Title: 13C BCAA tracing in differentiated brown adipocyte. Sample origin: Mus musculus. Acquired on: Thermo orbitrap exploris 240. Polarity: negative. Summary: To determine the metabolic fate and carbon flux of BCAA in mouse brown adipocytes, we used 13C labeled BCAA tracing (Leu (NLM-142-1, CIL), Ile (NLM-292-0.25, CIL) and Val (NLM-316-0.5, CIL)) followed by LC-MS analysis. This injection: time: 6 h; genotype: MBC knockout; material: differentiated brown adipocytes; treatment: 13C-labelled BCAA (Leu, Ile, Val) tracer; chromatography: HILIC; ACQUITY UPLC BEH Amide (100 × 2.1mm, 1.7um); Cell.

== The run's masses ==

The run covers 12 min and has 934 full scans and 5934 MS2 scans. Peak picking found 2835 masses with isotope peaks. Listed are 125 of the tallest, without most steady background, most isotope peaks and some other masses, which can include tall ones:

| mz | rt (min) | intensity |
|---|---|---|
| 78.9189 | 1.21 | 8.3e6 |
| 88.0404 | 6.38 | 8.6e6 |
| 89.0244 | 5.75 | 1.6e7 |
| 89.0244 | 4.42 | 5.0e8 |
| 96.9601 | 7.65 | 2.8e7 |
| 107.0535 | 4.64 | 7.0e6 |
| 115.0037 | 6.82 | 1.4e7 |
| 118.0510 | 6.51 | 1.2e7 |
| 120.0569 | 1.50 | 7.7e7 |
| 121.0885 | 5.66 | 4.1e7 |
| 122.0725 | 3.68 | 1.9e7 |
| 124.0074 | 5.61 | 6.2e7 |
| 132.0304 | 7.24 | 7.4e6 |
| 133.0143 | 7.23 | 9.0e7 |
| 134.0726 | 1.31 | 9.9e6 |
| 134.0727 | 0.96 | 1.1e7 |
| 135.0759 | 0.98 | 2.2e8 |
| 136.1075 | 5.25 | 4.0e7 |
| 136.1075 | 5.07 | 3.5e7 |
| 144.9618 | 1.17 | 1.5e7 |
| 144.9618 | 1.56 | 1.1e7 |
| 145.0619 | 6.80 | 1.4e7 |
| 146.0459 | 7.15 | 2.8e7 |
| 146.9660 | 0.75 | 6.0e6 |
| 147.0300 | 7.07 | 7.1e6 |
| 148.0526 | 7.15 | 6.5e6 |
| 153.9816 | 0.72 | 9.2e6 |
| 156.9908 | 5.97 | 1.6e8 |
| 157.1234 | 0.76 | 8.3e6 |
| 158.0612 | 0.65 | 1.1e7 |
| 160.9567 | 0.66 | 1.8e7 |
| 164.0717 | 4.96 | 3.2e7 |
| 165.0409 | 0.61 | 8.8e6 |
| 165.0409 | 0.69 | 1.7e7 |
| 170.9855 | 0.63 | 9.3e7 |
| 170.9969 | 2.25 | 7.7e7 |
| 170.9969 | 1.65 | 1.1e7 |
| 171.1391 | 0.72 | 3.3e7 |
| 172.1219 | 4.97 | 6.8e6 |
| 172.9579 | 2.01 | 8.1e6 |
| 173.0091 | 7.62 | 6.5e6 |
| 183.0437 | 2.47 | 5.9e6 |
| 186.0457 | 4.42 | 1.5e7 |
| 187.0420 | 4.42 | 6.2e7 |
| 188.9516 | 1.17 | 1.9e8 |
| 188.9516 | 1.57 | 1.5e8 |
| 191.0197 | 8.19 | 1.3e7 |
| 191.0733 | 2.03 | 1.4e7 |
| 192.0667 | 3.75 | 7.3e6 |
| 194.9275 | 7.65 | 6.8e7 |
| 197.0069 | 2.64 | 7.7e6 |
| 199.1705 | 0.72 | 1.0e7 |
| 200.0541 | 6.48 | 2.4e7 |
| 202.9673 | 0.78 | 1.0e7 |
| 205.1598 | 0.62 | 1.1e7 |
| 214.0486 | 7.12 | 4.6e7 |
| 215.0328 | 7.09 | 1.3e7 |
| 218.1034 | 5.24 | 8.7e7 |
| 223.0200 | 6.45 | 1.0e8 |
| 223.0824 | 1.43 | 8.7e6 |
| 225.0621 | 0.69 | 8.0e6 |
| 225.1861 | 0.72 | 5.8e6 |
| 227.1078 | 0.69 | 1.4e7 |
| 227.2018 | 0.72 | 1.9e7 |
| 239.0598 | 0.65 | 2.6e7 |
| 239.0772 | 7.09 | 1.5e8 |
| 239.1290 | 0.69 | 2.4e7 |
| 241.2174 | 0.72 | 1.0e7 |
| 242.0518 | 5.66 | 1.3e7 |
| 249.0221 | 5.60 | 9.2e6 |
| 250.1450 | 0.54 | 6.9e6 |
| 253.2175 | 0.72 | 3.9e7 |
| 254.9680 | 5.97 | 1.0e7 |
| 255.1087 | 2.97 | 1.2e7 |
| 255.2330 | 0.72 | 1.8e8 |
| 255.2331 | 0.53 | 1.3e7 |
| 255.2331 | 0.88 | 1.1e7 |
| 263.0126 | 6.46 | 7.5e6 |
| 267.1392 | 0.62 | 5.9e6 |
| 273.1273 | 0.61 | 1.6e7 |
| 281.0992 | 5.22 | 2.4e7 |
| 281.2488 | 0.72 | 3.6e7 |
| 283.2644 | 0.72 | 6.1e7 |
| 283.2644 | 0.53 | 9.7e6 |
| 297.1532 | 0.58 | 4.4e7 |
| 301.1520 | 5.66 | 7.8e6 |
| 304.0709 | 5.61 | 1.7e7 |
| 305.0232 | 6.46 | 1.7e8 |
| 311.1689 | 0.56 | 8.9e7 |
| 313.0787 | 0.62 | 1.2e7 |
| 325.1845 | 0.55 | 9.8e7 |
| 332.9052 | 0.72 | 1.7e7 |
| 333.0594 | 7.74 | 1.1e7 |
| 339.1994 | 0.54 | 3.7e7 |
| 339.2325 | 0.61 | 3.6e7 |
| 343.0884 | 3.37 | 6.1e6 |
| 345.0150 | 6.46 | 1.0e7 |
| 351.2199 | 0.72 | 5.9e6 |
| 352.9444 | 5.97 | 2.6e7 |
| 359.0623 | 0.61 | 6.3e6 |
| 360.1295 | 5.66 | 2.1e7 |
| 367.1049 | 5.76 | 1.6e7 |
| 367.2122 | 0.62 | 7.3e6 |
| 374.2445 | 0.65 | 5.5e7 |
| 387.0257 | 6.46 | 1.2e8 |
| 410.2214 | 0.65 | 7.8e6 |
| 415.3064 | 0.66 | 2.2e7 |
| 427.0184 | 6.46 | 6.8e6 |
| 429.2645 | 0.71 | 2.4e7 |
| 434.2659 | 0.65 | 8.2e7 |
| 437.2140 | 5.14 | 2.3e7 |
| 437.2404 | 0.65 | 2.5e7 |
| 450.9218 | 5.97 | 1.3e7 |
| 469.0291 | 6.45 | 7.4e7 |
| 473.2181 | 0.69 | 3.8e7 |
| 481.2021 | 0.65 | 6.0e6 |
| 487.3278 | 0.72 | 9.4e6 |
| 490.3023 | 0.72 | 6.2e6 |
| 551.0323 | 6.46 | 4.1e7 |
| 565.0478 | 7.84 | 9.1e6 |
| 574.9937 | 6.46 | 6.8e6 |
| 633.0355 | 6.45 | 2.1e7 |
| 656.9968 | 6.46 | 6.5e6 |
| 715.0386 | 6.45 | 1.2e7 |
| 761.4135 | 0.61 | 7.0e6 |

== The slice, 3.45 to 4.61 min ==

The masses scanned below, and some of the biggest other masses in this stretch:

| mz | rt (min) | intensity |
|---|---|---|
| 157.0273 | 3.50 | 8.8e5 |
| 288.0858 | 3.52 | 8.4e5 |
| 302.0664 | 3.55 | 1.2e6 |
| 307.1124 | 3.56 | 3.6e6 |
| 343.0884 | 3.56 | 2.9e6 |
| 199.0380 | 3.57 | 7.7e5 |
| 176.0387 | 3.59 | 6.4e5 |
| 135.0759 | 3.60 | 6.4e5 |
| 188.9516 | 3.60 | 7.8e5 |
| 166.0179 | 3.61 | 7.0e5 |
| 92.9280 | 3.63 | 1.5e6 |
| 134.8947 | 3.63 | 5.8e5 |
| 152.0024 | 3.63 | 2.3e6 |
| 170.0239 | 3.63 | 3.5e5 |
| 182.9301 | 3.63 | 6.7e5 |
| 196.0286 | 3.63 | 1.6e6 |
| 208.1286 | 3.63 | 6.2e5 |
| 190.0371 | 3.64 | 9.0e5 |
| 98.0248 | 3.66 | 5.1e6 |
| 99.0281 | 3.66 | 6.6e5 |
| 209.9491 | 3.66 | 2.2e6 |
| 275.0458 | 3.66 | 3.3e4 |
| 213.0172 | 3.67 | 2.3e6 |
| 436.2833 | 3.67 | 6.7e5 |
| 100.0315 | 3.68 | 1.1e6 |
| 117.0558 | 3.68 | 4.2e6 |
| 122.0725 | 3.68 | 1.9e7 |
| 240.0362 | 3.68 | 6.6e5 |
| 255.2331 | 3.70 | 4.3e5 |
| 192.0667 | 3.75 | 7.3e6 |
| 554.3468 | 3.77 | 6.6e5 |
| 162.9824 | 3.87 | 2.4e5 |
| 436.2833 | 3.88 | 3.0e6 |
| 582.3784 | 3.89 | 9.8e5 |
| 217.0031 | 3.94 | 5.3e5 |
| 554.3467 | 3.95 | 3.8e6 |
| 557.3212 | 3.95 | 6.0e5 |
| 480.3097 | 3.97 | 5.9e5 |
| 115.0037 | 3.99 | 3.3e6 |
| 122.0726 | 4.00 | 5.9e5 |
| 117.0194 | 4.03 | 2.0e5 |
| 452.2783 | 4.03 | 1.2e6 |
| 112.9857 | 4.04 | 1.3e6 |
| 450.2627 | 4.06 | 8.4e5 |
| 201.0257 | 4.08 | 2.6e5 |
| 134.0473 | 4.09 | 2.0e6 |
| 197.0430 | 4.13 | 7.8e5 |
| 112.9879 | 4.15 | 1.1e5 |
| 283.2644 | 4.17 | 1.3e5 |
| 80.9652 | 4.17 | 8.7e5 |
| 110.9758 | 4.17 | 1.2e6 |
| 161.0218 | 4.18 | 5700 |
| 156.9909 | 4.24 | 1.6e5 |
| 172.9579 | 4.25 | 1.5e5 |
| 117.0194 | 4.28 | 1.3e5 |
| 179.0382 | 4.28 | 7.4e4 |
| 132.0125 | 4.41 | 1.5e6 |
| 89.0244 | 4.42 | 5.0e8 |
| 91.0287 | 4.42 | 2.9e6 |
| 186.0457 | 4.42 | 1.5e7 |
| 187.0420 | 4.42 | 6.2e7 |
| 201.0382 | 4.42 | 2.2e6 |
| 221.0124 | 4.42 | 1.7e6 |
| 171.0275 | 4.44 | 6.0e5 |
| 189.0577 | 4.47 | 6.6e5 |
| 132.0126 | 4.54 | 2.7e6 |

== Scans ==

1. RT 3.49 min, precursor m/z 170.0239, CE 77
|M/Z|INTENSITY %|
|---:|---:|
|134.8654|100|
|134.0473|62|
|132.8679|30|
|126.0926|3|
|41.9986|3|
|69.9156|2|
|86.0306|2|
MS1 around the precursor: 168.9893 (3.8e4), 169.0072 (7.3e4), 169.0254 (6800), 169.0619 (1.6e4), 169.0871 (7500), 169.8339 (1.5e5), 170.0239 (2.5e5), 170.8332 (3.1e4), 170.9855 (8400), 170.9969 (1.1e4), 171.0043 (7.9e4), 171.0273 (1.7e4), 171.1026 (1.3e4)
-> Ion C5H5ClN5-, likely [M+Cl]- of C5H5N5; structure open. Some main peaks are unassigned, so the spectrum may be mixed.

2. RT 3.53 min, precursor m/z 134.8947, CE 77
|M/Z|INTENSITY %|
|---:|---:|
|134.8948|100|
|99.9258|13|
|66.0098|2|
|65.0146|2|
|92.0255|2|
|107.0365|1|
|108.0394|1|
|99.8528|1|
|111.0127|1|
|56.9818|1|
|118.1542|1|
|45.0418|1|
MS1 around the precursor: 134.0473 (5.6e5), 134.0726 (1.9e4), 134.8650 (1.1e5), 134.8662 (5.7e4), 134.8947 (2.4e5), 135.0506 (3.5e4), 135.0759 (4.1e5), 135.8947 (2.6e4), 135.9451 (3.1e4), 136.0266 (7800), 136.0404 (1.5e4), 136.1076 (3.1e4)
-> No annotation. The spectrum may be mixed.

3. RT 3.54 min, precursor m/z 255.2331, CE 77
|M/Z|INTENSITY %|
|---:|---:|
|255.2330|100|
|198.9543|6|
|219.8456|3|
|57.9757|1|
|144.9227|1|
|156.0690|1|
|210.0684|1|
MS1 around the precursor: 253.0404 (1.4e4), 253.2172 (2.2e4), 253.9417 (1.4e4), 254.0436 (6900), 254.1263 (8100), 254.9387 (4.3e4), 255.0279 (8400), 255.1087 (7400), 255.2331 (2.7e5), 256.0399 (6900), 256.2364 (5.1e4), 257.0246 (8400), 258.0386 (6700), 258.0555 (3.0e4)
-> Ion formula probably C16H31O2-. This scan alone may not settle the call.

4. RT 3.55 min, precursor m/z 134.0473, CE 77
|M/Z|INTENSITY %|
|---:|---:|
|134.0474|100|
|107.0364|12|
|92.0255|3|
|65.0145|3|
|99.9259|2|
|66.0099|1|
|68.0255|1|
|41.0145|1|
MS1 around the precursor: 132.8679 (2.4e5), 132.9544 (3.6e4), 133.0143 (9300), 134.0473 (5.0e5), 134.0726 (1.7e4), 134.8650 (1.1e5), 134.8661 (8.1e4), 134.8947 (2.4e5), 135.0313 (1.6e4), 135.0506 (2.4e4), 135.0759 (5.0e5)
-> Neutral formula C5H5N5 ([M-H]-); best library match Adenine, SMILES Nc1ncnc2nc[nH]c12. Class: Imidazopyrimidines.
Annotated peaks:
- 134.0474: precursor
- 107.0364: C4H3N4- (HCN lost)
- 92.0255: C4H2N3- (CH2N2 lost)
- 65.0145: C3HN2- (C2H3N3 lost)

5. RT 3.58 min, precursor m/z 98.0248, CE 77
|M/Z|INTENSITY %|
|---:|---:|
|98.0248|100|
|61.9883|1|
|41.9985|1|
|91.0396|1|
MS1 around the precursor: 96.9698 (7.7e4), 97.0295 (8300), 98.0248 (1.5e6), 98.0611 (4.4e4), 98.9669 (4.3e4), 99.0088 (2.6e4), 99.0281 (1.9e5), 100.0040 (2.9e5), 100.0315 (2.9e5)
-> Ion formula C4H4NO2-; adduct and structure open.

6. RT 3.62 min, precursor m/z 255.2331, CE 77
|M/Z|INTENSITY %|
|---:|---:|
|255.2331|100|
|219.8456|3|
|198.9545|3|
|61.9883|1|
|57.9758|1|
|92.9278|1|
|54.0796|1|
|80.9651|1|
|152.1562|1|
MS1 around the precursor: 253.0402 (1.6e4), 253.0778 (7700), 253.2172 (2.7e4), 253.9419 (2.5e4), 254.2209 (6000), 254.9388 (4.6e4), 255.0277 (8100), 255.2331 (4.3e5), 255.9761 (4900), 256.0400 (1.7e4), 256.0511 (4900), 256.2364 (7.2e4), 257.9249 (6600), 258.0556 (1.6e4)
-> Ion formula probably C16H31O2-.

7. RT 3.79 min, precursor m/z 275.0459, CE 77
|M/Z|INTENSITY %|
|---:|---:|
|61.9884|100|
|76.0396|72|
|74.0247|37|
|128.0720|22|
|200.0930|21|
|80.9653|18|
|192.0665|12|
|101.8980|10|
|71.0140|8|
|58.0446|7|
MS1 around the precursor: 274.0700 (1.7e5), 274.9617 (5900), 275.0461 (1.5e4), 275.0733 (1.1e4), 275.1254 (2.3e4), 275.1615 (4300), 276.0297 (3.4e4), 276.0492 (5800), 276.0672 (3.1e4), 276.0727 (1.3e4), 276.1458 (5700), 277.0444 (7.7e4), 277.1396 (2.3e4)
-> Fragments with one fitting formula: 128.0720 C6H10NO2-, 74.0247 C2H4NO2-, 71.0140 C3H3O2-. Often a marker: 74.0247 (glycinate); isomers are possible. The spectrum may be mixed.

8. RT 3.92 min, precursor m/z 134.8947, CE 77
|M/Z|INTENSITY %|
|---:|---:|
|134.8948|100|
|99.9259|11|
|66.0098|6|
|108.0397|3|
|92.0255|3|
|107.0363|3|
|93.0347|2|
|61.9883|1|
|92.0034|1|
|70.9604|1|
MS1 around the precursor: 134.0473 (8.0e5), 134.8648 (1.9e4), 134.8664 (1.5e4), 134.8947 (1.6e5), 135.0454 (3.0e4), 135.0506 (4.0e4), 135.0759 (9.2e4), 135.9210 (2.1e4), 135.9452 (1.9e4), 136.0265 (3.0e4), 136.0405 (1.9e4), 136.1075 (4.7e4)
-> Unknown. The spectrum may be mixed.

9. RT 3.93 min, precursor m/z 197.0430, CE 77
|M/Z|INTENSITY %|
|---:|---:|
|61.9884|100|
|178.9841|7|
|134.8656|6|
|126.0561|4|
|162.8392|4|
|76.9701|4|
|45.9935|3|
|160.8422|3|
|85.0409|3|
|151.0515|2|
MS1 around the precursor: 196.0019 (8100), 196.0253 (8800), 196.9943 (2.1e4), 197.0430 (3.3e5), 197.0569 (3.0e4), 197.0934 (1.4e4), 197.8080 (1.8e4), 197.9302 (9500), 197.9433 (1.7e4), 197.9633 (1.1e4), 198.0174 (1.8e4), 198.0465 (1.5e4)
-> This mass peaks at the same time as that of scan 4, and together they fit one molecule, C5H5N5, as [M-H]- there and [M+NO3]- here. Going by this scan only: Ion formula probably C7H10NaO5-. This ion alone may not settle the call. Some main peaks are unassigned, so the spectrum may be mixed.

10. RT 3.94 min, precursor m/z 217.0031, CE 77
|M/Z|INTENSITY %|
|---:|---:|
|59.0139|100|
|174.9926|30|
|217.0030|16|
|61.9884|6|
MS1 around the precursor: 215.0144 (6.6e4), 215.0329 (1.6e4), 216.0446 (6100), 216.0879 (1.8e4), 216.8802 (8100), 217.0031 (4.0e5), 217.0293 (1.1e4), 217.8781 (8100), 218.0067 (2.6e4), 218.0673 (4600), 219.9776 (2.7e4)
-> Losses from the precursor: C2H2O to 174.9926. Fragments with one fitting formula: 59.0139 C2H3O2-.

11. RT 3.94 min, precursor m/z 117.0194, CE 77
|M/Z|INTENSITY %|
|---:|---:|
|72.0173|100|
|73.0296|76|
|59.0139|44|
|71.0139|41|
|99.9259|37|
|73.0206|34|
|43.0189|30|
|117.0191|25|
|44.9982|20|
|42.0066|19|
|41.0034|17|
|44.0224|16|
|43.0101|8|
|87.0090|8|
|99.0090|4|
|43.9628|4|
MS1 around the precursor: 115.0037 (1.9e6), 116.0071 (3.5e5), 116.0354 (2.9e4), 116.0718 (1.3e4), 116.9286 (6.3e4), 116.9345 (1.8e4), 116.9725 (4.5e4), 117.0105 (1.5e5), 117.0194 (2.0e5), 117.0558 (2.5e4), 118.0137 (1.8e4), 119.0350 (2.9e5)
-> Losses from the precursor: CO2 to 73.0296, CH2O2 to 71.0139. Fragments with one fitting formula: 87.0090 C3H3O3-, 73.0296 C3H5O2-, 71.0139 C3H3O2-, 59.0139 C2H3O2-, 43.0189 C2H3O-, 41.0034 C2HO-. The spectrum may be mixed.

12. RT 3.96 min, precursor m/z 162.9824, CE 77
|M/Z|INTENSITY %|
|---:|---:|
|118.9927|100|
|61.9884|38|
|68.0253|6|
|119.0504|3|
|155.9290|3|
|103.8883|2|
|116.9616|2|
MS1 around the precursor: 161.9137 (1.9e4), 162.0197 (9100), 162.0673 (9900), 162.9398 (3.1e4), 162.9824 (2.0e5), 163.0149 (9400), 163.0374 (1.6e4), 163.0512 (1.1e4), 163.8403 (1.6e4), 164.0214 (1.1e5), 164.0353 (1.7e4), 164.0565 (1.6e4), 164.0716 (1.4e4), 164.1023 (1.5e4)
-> Ion formula probably C3F5O2-.
Annotated peaks:
- 118.9927: C2F5- (CO2 lost)

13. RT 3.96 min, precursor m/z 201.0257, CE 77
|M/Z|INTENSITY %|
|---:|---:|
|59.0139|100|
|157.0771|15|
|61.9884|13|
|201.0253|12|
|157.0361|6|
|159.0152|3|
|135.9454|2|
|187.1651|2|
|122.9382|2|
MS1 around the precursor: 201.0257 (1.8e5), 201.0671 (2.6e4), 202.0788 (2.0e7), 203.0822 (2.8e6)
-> No annotation.

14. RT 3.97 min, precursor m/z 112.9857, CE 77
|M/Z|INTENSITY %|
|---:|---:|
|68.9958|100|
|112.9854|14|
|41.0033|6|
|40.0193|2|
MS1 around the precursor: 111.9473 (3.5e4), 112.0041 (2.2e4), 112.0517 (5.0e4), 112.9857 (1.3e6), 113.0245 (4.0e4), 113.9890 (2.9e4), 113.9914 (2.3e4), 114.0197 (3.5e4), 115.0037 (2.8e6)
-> Likely Trifluoroacetic acid, O=C(O)C(F)(F)F (C2HF3O2, [M-H]-). Likely class: Carboxylic acids and derivatives.
Annotated peaks:
- 112.9854: precursor
- 68.9958: CF3- (CO2 lost)
Possible structures for C2HF3O2 [M-H]- (probability):
- Trifluoroacetic acid, O=C(O)C(F)(F)F, p=82%
- not listed, p=18%

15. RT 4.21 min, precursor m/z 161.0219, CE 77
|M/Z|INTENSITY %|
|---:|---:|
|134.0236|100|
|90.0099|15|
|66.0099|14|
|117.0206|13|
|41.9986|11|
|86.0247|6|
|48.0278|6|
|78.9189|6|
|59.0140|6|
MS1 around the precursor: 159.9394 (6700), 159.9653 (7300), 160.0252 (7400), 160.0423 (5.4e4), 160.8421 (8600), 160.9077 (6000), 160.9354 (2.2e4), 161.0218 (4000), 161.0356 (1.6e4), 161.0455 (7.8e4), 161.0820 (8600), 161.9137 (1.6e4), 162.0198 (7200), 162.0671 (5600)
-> Fragments with one fitting formula: 86.0247 C3H4NO2-, 59.0140 C2H3O2-. The spectrum may be mixed.

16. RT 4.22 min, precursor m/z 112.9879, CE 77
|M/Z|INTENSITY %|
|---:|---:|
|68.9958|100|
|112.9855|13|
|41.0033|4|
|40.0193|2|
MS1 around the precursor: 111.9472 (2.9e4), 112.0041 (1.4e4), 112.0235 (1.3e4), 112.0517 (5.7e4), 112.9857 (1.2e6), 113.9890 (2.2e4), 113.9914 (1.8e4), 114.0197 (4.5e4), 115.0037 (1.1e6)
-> Ion C4HO4-, likely [M-H]- of C4H2O4; structure open.

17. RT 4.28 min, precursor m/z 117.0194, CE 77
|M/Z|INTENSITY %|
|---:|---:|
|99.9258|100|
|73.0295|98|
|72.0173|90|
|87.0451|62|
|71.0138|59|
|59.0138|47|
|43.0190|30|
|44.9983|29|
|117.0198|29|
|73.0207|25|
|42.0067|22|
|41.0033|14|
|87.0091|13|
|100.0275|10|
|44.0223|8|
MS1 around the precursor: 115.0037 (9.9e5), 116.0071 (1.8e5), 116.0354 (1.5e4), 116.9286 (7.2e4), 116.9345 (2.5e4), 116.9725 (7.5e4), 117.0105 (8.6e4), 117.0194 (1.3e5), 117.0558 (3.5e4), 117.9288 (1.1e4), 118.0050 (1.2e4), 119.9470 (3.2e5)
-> Ion formula C4H5O4-; adduct and structure open. This scan alone may not settle the call. The spectrum may be mixed.

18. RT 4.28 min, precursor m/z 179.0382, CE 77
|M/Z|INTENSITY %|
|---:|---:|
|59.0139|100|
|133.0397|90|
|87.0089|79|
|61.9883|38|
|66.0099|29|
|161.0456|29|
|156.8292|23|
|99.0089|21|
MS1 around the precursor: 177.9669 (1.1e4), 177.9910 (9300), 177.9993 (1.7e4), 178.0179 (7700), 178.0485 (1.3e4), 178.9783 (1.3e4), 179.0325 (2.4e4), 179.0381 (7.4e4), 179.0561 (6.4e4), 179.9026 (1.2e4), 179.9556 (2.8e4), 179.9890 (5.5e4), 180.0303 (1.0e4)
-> Fragments with one fitting formula: 87.0089 C3H3O3-, 59.0139 C2H3O2-. The spectrum may be mixed.

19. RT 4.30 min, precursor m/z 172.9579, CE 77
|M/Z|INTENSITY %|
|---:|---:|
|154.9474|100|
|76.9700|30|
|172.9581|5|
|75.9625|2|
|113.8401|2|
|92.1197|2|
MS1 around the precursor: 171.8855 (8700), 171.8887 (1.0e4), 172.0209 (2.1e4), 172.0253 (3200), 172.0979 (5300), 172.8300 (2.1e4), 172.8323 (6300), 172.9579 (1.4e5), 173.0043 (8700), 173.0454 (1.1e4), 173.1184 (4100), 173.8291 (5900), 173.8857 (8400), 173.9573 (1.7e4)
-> Reads as inorganic or metal-containing ion.

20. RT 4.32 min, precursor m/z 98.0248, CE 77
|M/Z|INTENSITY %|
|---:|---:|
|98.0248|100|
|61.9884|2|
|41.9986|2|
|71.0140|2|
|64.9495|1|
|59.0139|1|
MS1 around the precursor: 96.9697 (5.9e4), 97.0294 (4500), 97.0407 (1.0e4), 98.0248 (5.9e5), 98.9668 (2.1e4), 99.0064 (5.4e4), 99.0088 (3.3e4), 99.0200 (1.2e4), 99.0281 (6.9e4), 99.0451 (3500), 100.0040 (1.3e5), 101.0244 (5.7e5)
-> Ion formula C4H4NO2-; adduct and structure open.
Annotated peaks:
- 98.0248: precursor
- 71.0140: C3H3O2- (HCN lost)
- 59.0139: C2H3O2- (C2HN lost)
- 41.9986: CNO- (C3H4O lost)

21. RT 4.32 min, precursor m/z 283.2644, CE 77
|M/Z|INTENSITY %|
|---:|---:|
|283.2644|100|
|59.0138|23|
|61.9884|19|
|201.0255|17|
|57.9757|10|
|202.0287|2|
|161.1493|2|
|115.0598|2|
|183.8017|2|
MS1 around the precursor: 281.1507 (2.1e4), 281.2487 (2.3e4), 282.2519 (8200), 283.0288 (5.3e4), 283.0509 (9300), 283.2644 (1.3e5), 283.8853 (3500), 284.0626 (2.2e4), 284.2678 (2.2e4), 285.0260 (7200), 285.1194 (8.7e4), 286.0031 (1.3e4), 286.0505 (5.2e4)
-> Ion formula probably C18H35O2-.

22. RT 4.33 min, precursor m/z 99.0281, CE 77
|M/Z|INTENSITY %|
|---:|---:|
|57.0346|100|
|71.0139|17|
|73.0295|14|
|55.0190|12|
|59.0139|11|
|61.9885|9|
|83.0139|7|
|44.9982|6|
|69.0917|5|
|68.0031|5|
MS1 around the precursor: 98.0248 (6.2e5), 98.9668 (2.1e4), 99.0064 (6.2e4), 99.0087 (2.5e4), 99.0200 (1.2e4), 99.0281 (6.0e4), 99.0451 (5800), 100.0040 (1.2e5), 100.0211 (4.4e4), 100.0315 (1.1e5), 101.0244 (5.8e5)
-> Ion formula probably C4H4NO2-. The selected precursor is its M+1 isotope peak. The spectrum may be mixed.

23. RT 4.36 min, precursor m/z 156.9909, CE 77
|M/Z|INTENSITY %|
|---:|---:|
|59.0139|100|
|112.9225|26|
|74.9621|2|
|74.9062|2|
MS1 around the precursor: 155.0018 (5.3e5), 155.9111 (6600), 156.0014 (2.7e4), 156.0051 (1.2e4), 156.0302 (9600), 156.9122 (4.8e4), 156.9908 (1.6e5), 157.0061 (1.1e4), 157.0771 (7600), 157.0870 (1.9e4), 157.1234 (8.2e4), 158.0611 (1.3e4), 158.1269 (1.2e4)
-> Losses from the precursor: H3PO4 to 59.0139. Fragments with one fitting formula: 59.0139 C2H3O2-. The spectrum may be mixed.

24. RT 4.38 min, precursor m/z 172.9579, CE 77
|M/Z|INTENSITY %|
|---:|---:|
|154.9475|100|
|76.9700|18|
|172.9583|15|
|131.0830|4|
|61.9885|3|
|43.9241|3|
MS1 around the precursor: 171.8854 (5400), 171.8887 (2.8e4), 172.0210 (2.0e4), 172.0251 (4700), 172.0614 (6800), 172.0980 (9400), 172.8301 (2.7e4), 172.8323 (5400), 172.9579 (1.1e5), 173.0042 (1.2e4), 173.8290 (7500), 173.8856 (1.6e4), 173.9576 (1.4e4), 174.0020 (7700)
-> Reads as inorganic or metal-containing ion.

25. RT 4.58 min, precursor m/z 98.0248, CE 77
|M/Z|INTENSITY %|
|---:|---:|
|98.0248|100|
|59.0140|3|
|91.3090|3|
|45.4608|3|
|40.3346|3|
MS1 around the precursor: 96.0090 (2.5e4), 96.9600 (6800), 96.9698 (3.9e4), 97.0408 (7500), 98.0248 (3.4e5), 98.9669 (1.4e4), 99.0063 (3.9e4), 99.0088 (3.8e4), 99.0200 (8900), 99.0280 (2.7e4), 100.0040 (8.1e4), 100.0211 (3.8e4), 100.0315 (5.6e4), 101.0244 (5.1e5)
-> Ion formula C4H4NO2-; adduct and structure open. This scan alone may not settle the call.

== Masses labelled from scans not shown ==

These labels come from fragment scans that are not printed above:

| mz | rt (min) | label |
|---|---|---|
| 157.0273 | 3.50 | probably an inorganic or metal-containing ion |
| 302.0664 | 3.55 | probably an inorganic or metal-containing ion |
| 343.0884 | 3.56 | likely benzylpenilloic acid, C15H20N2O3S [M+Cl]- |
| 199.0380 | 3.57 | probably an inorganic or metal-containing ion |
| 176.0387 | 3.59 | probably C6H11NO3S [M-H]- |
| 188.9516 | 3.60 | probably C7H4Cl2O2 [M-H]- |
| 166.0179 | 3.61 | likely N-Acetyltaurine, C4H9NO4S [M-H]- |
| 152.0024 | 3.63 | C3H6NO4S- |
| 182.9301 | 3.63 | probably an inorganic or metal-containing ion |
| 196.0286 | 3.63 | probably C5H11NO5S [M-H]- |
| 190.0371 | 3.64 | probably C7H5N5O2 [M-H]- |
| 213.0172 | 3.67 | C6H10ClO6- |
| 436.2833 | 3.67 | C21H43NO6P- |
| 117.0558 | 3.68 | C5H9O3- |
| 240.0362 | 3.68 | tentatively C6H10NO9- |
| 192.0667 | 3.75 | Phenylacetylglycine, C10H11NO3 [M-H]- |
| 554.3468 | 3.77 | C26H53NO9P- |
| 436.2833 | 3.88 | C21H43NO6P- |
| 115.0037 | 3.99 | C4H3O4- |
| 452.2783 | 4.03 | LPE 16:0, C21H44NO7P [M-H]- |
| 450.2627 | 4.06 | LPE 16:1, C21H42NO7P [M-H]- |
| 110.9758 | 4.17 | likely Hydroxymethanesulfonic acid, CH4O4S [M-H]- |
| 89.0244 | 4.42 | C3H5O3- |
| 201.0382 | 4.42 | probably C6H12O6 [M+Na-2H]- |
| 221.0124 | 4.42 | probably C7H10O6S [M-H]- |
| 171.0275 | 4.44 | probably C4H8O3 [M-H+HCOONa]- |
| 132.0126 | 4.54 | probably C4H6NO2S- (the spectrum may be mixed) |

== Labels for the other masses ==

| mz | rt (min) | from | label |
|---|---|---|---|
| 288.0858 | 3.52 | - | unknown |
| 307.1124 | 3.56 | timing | probably [M-H]- of the molecule that gives 343.0884 (likely benzylpenilloic acid) |
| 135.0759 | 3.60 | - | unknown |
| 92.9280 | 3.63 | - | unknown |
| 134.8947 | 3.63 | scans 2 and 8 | unknown |
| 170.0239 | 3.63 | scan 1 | probably C5H5N5 [M+Cl]- (the spectrum may be mixed) |
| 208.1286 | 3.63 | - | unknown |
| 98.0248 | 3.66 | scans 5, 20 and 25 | probably C4H4NO2- |
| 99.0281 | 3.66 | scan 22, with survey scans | probably an isotope peak of 98.0248 |
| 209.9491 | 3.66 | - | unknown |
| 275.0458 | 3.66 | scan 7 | unknown |
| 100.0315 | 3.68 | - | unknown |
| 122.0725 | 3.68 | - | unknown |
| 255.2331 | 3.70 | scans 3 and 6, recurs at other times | tentatively C16H31O2- (perhaps background, or a peak's tail) |
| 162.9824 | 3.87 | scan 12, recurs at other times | tentatively C3F5O2- (perhaps background, or a peak's tail) |
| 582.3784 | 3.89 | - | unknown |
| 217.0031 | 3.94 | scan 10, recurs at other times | unknown (perhaps background, or a peak's tail) |
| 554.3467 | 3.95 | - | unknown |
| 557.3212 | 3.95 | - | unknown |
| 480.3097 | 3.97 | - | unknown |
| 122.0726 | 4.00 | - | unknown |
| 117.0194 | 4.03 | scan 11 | unknown |
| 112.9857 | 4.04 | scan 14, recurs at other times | likely Trifluoroacetic acid, C2HF3O2 [M-H]-, usually a lab contaminant (perhaps background, or a peak's tail) |
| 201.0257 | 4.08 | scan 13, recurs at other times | unknown (perhaps background, or a peak's tail) |
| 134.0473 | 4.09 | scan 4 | putatively Adenine, C5H5N5 [M-H]- |
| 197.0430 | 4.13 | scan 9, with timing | tentatively C7H10NaO5- (the spectrum may be mixed), though it may just be [M+NO3]- of the molecule that gives 134.0473 (putatively Adenine) |
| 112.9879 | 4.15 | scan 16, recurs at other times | probably C4H2O4 [M-H]- (perhaps background, or a peak's tail) |
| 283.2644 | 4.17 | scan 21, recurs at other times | tentatively C18H35O2- (perhaps background, or a peak's tail) |
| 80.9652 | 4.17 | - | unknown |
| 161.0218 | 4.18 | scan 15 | unknown |
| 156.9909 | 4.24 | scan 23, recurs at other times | unknown (perhaps background, or a peak's tail) |
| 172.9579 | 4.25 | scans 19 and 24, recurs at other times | probably an inorganic or metal-containing ion (perhaps background, or a peak's tail) |
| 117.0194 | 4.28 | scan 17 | probably C4H5O4- (the spectrum may be mixed) |
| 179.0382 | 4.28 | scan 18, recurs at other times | unknown (perhaps background, or a peak's tail) |
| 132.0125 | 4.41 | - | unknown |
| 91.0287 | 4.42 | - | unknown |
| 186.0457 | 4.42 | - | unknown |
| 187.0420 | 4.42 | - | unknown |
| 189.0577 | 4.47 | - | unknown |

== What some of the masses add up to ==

- At 3.56 min, 2 masses probably come from one molecule, likely benzylpenilloic acid (C15H20N2O3S): 343.0884 [M+Cl]- and 307.1124 [M-H]-.